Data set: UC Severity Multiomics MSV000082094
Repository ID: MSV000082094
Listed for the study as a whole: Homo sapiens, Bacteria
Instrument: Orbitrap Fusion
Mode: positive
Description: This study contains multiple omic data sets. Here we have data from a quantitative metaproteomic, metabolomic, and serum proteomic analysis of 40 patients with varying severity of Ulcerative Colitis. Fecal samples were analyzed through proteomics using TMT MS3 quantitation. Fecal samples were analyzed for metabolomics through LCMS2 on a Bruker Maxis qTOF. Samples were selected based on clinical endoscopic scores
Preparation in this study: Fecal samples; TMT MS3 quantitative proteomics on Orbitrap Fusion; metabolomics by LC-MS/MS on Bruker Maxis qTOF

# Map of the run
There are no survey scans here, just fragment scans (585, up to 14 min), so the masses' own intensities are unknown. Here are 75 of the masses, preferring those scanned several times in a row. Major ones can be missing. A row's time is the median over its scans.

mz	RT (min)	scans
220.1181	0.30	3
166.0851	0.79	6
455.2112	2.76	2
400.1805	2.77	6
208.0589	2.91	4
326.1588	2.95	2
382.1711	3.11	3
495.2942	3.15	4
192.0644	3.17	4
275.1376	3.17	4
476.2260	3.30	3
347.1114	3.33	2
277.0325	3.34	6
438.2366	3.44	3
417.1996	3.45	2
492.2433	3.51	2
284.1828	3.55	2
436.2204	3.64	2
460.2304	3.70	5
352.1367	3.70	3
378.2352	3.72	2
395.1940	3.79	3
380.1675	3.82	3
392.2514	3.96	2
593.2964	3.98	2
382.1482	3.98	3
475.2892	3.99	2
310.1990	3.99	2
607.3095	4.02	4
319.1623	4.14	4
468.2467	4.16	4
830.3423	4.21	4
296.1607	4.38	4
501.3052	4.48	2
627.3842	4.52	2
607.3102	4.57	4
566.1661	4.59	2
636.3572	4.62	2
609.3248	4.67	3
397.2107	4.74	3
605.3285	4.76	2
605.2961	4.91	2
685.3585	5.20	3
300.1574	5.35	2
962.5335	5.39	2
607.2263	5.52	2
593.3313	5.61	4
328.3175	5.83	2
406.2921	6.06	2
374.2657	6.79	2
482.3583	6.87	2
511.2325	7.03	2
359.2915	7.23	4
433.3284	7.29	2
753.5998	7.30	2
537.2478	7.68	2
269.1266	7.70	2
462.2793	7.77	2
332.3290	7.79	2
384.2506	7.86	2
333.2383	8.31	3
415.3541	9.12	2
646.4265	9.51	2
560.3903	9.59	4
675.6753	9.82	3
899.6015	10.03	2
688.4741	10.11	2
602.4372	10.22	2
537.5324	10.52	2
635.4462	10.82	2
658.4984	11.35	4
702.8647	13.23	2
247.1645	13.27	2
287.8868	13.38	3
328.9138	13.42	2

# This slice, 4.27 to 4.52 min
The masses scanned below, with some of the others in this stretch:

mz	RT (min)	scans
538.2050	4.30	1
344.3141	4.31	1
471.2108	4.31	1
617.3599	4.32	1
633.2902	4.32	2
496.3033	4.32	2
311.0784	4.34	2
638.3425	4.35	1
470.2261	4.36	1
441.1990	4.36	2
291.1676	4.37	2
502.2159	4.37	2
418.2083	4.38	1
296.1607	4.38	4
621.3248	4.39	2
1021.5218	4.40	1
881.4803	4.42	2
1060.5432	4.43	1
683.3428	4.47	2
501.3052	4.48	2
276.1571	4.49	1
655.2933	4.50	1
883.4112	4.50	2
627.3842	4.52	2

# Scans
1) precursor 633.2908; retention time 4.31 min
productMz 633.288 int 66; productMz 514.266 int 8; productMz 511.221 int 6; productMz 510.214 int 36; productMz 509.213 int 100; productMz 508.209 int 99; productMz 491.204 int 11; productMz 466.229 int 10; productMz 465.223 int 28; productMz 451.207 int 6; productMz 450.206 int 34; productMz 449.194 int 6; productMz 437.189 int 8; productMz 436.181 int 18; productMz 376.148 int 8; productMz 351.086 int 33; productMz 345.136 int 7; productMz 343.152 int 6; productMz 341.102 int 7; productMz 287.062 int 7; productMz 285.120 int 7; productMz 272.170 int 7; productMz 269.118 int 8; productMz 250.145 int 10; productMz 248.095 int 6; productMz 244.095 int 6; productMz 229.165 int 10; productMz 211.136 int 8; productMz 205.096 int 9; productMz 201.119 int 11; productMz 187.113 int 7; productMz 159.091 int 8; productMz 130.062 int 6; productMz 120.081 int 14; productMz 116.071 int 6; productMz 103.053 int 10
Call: Tentative composition C34H41N4O8+.
Assigned peaks: 103.053 C8H7+; 159.091 C10H11N2+; 205.096 C11H13N2O2+; 229.165 C10H21N4O2+; 244.095 C14H14NO3+; 250.145 C17H18N2+•; 285.120 C16H17N2O3+; 287.062 C9H11N4O7+; 345.136 C25H17N2+; 351.086 C20H15O6+; 376.148 C18H22N3O6+; 449.194 C27H29O6+; 450.206 C30H28NO3+; 466.229 C26H32N3O5+; 491.204 C29H31O7+; 508.209 C32H30NO5+; 509.213 C29H33O8+; 514.266 C31H36N3O4+; 633.288 C34H41N4O8+ (precursor)

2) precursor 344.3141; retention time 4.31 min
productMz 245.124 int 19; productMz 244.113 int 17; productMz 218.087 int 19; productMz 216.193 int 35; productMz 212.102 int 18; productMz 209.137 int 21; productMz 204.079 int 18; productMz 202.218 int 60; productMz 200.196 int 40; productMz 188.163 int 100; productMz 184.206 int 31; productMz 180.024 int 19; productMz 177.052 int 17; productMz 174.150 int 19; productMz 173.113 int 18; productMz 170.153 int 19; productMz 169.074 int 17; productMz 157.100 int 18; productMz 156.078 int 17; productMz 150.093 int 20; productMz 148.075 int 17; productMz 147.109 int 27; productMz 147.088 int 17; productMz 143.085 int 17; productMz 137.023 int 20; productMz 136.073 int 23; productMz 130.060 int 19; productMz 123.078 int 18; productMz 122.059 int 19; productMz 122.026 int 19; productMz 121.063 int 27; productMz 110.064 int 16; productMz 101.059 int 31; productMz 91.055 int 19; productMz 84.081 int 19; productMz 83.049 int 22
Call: Low-mass fragments fit 143.085 C11H11+, 91.055 C7H7+, 84.081 C5H10N+. Commonly read as 91.055 (benzyl or tropylium), 84.081 (lysine or pipecolate immonium), though other structures fit. No formula scored well. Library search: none.

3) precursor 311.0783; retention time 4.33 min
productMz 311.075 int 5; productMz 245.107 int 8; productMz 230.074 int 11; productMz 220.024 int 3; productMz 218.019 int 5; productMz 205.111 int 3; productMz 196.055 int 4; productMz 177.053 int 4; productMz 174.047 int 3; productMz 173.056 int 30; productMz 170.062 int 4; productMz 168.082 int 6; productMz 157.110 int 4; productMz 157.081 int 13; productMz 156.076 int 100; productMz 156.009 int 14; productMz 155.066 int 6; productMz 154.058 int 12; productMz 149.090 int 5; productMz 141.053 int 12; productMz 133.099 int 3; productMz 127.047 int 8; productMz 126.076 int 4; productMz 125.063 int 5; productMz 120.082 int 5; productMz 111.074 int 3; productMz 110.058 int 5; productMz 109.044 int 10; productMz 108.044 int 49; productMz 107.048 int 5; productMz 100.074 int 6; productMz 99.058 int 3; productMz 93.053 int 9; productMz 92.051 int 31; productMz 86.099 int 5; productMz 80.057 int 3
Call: Likely Sulfadimethoxine, COc1cc(NS(=O)(=O)c2ccc(N)cc2)nc(OC)n1 (C12H14N4O4S, [M+H]+). Likely class: Benzene and substituted derivatives.
Assigned peaks: 107.048 C7H7O+; 108.044 C6H6NO+; 156.009 C4H4N4OS+•; 156.076 C6H10N3O2+ (piece *Nc1cc(OC)nc(OC)n1); 173.056 C9H7N3O+•
Candidates for C12H14N4O4S [M+H]+, with the chance of each: 75% Sulfadimethoxine, COc1cc(NS(=O)(=O)c2ccc(N)cc2)nc(OC)n1; 9% sulphamoprine, COc1cc(OC)nc(NS(=O)(=O)c2ccc(N)cc2)n1; 5% Sulfadoxine, COc1ncnc(NS(=O)(=O)c2ccc(N)cc2)c1OC; 11% not listed

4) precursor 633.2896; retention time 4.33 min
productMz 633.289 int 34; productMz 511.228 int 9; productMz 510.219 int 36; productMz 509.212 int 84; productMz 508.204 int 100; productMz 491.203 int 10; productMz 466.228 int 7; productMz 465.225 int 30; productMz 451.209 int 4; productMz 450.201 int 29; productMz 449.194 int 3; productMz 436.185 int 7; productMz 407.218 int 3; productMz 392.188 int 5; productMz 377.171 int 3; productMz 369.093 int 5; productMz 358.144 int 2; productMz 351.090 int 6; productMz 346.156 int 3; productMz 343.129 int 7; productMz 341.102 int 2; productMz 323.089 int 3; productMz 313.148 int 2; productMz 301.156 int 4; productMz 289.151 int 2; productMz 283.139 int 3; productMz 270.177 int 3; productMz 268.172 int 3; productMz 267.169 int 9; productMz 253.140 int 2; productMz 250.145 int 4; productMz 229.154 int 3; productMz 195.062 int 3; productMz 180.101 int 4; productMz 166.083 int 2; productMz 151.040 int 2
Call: Tentative composition C34H41N4O8+.
Assigned peaks: 267.169 C14H23N2O3+; 351.090 C14H15N4O7+; 436.185 C24H26N3O5+; 491.203 C29H31O7+; 508.204 C27H30N3O7+; 509.212 C29H33O8+; 510.219 C27H32N3O7+; 633.289 C34H41N4O8+ (precursor)

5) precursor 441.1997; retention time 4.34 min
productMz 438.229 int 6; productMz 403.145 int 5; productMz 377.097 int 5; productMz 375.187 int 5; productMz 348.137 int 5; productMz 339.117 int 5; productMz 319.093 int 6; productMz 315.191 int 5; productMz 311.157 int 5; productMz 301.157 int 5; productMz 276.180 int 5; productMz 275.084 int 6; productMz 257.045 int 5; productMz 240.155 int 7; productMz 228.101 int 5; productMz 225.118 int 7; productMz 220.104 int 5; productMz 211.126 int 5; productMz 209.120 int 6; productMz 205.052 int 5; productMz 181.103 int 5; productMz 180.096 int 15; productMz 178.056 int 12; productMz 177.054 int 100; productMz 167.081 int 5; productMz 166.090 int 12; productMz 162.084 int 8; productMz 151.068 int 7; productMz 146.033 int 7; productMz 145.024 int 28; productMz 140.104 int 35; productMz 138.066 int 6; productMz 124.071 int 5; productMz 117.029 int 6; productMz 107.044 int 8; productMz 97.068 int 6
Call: [M+H]+ of C24H28N2O6; a weak lead is Diferuloyl putrescine, COc1cc(C=CC(=O)NCCCCNC(=O)C=Cc2ccc(O)c(OC)c2)ccc1O or something close to it.
Assigned peaks: 107.044 C2H7N2O3+; 117.029 C3H5N2O3+; 145.024 C4H5N2O4+; 167.081 C8H11N2O2+; 177.054 C10H9O3+; 228.101 C14H14NO2+; 257.045 C14H9O5+; 301.157 C22H21O+; 311.157 C15H23N2O5+; 319.093 C15H15N2O6+; 375.187 C20H27N2O5+
Candidates for C24H28N2O6 [M+H]+, with the chance of each: 45% Diferuloyl putrescine, COc1cc(C=CC(=O)NCCCCNC(=O)C=Cc2ccc(O)c(OC)c2)ccc1O; 55% not listed

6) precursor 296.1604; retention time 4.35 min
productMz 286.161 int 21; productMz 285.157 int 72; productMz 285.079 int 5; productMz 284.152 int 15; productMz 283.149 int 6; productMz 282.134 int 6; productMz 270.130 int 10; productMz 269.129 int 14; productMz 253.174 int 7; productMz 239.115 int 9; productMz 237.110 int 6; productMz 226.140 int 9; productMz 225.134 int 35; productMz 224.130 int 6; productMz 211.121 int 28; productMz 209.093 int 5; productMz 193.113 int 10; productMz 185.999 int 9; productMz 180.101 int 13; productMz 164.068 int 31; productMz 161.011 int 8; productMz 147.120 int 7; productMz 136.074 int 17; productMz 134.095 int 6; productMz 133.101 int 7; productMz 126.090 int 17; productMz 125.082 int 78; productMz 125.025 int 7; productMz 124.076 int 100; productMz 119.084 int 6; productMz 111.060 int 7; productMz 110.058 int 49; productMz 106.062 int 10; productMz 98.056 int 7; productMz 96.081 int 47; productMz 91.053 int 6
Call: Low-mass fragments fit 133.101 C10H13+, 96.081 C6H10N+, 91.053 C7H7+. No formula scored well. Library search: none.

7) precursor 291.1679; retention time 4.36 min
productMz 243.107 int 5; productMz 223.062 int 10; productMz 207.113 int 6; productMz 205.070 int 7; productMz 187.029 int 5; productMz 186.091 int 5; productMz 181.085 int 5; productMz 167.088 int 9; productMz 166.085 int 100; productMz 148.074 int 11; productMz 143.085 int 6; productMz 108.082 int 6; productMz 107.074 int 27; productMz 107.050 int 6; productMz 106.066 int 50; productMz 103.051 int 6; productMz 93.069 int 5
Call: Low-mass fragments fit 143.085 C11H11+, 106.066 C7H8N+, 93.069 C7H9+. Candidate ion formulas, none certain: C16H23N2O3+, score 0.46. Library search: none.

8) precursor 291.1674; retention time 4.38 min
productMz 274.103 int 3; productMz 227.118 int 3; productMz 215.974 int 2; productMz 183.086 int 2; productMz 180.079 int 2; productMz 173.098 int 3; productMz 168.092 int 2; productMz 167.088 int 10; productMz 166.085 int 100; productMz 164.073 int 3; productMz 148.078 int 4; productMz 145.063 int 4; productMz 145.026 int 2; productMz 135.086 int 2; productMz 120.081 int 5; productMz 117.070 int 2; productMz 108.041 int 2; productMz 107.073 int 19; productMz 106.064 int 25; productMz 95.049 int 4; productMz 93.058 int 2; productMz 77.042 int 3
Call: Tentative composition C16H23N2O3+.
Assigned peaks: 106.064 C7H8N+; 107.073 C7H9N+•; 120.081 C8H10N+; 166.085 C9H12NO2+
Candidates for C16H22N2O3 [M+H]+, with the chance of each: 7% 3-[N-(cyclohexylcarbamoyl)anilino]propanoic acid, O=C(O)CCN(C(=O)NC1CCCCC1)c1ccccc1; 4% 3-[N-(cyclopentylmethylcarbamoyl)anilino]propanoic acid, O=C(O)CCN(C(=O)NCC1CCCC1)c1ccccc1; 89% not listed

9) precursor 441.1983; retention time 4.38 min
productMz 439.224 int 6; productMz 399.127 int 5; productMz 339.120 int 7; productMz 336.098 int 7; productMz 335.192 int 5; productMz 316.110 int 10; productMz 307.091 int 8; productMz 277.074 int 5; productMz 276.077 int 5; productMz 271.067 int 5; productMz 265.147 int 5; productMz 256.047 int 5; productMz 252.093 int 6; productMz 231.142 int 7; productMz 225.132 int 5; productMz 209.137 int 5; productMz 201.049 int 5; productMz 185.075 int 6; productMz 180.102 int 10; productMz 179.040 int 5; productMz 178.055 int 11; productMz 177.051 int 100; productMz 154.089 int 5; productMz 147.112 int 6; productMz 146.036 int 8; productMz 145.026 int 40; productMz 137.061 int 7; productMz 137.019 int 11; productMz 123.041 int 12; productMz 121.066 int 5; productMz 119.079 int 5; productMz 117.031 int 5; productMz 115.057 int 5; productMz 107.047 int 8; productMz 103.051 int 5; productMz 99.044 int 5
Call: Low-mass fragments fit 147.112 C6H15N2O2+, 99.044 C5H7O2+. No formula scored well. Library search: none.

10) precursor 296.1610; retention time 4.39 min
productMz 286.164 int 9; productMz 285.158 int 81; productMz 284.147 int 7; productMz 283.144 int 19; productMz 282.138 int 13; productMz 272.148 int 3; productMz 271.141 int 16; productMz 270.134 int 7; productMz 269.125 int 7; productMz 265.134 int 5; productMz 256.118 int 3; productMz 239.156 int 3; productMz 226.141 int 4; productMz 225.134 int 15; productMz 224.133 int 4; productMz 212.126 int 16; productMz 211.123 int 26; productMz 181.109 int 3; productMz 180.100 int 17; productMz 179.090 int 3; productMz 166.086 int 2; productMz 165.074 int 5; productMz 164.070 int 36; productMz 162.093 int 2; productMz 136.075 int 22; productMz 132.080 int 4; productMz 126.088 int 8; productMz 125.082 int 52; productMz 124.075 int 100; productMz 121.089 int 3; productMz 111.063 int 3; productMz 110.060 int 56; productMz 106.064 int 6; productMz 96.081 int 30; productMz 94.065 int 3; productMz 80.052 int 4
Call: Low-mass fragments fit 136.075 C8H10NO+, 106.064 C7H8N+, 96.081 C6H10N+. Commonly read as 136.075 (tyrosine immonium), though other structures fit. No formula scored well. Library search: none.

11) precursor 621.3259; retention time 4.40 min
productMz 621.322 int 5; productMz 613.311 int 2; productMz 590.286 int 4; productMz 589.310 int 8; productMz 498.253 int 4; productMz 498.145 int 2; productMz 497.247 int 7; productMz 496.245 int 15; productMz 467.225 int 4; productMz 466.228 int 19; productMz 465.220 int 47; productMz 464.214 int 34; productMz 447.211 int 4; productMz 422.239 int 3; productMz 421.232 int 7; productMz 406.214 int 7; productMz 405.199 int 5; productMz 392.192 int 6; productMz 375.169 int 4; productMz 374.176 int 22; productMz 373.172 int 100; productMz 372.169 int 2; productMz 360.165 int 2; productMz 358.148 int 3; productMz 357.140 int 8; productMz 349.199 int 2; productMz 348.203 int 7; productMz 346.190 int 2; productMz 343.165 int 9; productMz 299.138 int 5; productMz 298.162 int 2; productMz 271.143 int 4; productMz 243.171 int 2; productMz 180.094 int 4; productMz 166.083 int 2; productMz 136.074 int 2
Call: Tentative composition C34H45N4O7+.
Assigned peaks: 299.138 C17H19N2O3+; 375.169 C23H23N2O3+; 405.199 C21H29N2O6+; 421.232 C22H33N2O6+; 464.214 C26H30N3O5+; 466.228 C26H32N3O5+; 590.286 C33H40N3O7+; 621.322 C34H45N4O7+ (precursor)

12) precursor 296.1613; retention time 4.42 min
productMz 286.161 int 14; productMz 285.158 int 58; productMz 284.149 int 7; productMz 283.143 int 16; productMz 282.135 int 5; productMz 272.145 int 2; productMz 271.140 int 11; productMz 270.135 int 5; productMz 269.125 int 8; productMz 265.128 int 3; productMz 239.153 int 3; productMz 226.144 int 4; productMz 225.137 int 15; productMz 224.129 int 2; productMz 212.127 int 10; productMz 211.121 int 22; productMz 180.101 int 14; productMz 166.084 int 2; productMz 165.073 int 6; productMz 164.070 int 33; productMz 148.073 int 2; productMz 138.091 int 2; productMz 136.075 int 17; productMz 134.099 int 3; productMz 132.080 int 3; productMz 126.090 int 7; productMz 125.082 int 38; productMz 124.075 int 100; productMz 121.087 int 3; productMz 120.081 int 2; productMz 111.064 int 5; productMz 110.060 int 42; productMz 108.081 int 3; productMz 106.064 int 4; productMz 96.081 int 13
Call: Low-mass fragments fit 124.075 C7H10NO+, 110.060 C6H8NO+, 96.081 C6H10N+. No formula scored well. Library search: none.

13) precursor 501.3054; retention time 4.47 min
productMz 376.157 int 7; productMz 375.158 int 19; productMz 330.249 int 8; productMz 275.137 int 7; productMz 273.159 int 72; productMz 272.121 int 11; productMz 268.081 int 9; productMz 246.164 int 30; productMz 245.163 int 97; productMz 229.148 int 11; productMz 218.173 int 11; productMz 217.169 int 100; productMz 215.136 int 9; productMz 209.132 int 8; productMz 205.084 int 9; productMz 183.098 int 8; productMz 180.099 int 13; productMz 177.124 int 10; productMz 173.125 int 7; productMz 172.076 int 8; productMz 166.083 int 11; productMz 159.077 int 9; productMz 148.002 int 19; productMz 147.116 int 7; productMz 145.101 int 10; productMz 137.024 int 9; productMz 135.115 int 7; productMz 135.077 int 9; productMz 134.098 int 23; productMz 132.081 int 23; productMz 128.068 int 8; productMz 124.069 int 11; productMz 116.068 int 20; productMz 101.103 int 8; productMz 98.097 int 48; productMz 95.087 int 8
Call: Low-mass fragments fit 147.116 C11H15+, 145.101 C11H13+, 132.081 C9H10N+. No formula scored well. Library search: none.

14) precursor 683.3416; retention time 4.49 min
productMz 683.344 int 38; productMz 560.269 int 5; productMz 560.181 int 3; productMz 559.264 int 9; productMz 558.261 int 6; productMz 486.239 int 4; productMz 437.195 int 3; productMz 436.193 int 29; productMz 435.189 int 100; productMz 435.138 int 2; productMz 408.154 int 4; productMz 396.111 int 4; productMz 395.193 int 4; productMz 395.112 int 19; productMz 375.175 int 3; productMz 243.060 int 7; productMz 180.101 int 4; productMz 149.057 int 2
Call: Level 4: C37H43FN8O4 | [M+H]+.
Assigned peaks: 559.264 C35H35N4O3+; 683.344 C37H44FN8O4+ (precursor)

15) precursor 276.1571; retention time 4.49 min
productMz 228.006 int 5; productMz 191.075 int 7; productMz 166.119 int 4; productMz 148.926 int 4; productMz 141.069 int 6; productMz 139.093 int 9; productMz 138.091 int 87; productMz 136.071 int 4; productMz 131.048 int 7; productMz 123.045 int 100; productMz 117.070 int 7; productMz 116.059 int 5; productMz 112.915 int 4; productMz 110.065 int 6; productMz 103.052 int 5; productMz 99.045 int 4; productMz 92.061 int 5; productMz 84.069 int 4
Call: Low-mass fragments fit 141.069 C11H9+. No formula scored well. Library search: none.

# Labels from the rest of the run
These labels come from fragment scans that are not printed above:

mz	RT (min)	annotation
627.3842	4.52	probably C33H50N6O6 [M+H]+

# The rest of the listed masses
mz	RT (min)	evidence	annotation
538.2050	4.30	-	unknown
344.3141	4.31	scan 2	unknown
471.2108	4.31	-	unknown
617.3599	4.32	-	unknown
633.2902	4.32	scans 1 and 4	tentatively C34H41N4O8+
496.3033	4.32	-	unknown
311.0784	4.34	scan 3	likely Sulfadimethoxine, C12H14N4O4S [M+H]+, often an added standard
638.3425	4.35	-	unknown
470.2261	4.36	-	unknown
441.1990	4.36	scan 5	tentatively Diferuloyl putrescine or an isomer, C24H28N2O6 [M+H]+
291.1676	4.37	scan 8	tentatively C16H23N2O3+
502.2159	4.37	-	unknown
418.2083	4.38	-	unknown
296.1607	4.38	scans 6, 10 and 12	unknown
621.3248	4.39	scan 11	tentatively C34H45N4O7+
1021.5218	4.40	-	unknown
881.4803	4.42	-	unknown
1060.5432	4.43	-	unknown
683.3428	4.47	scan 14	probably C37H43FN8O4 [M+H]+
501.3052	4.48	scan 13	unknown
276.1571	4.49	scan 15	unknown
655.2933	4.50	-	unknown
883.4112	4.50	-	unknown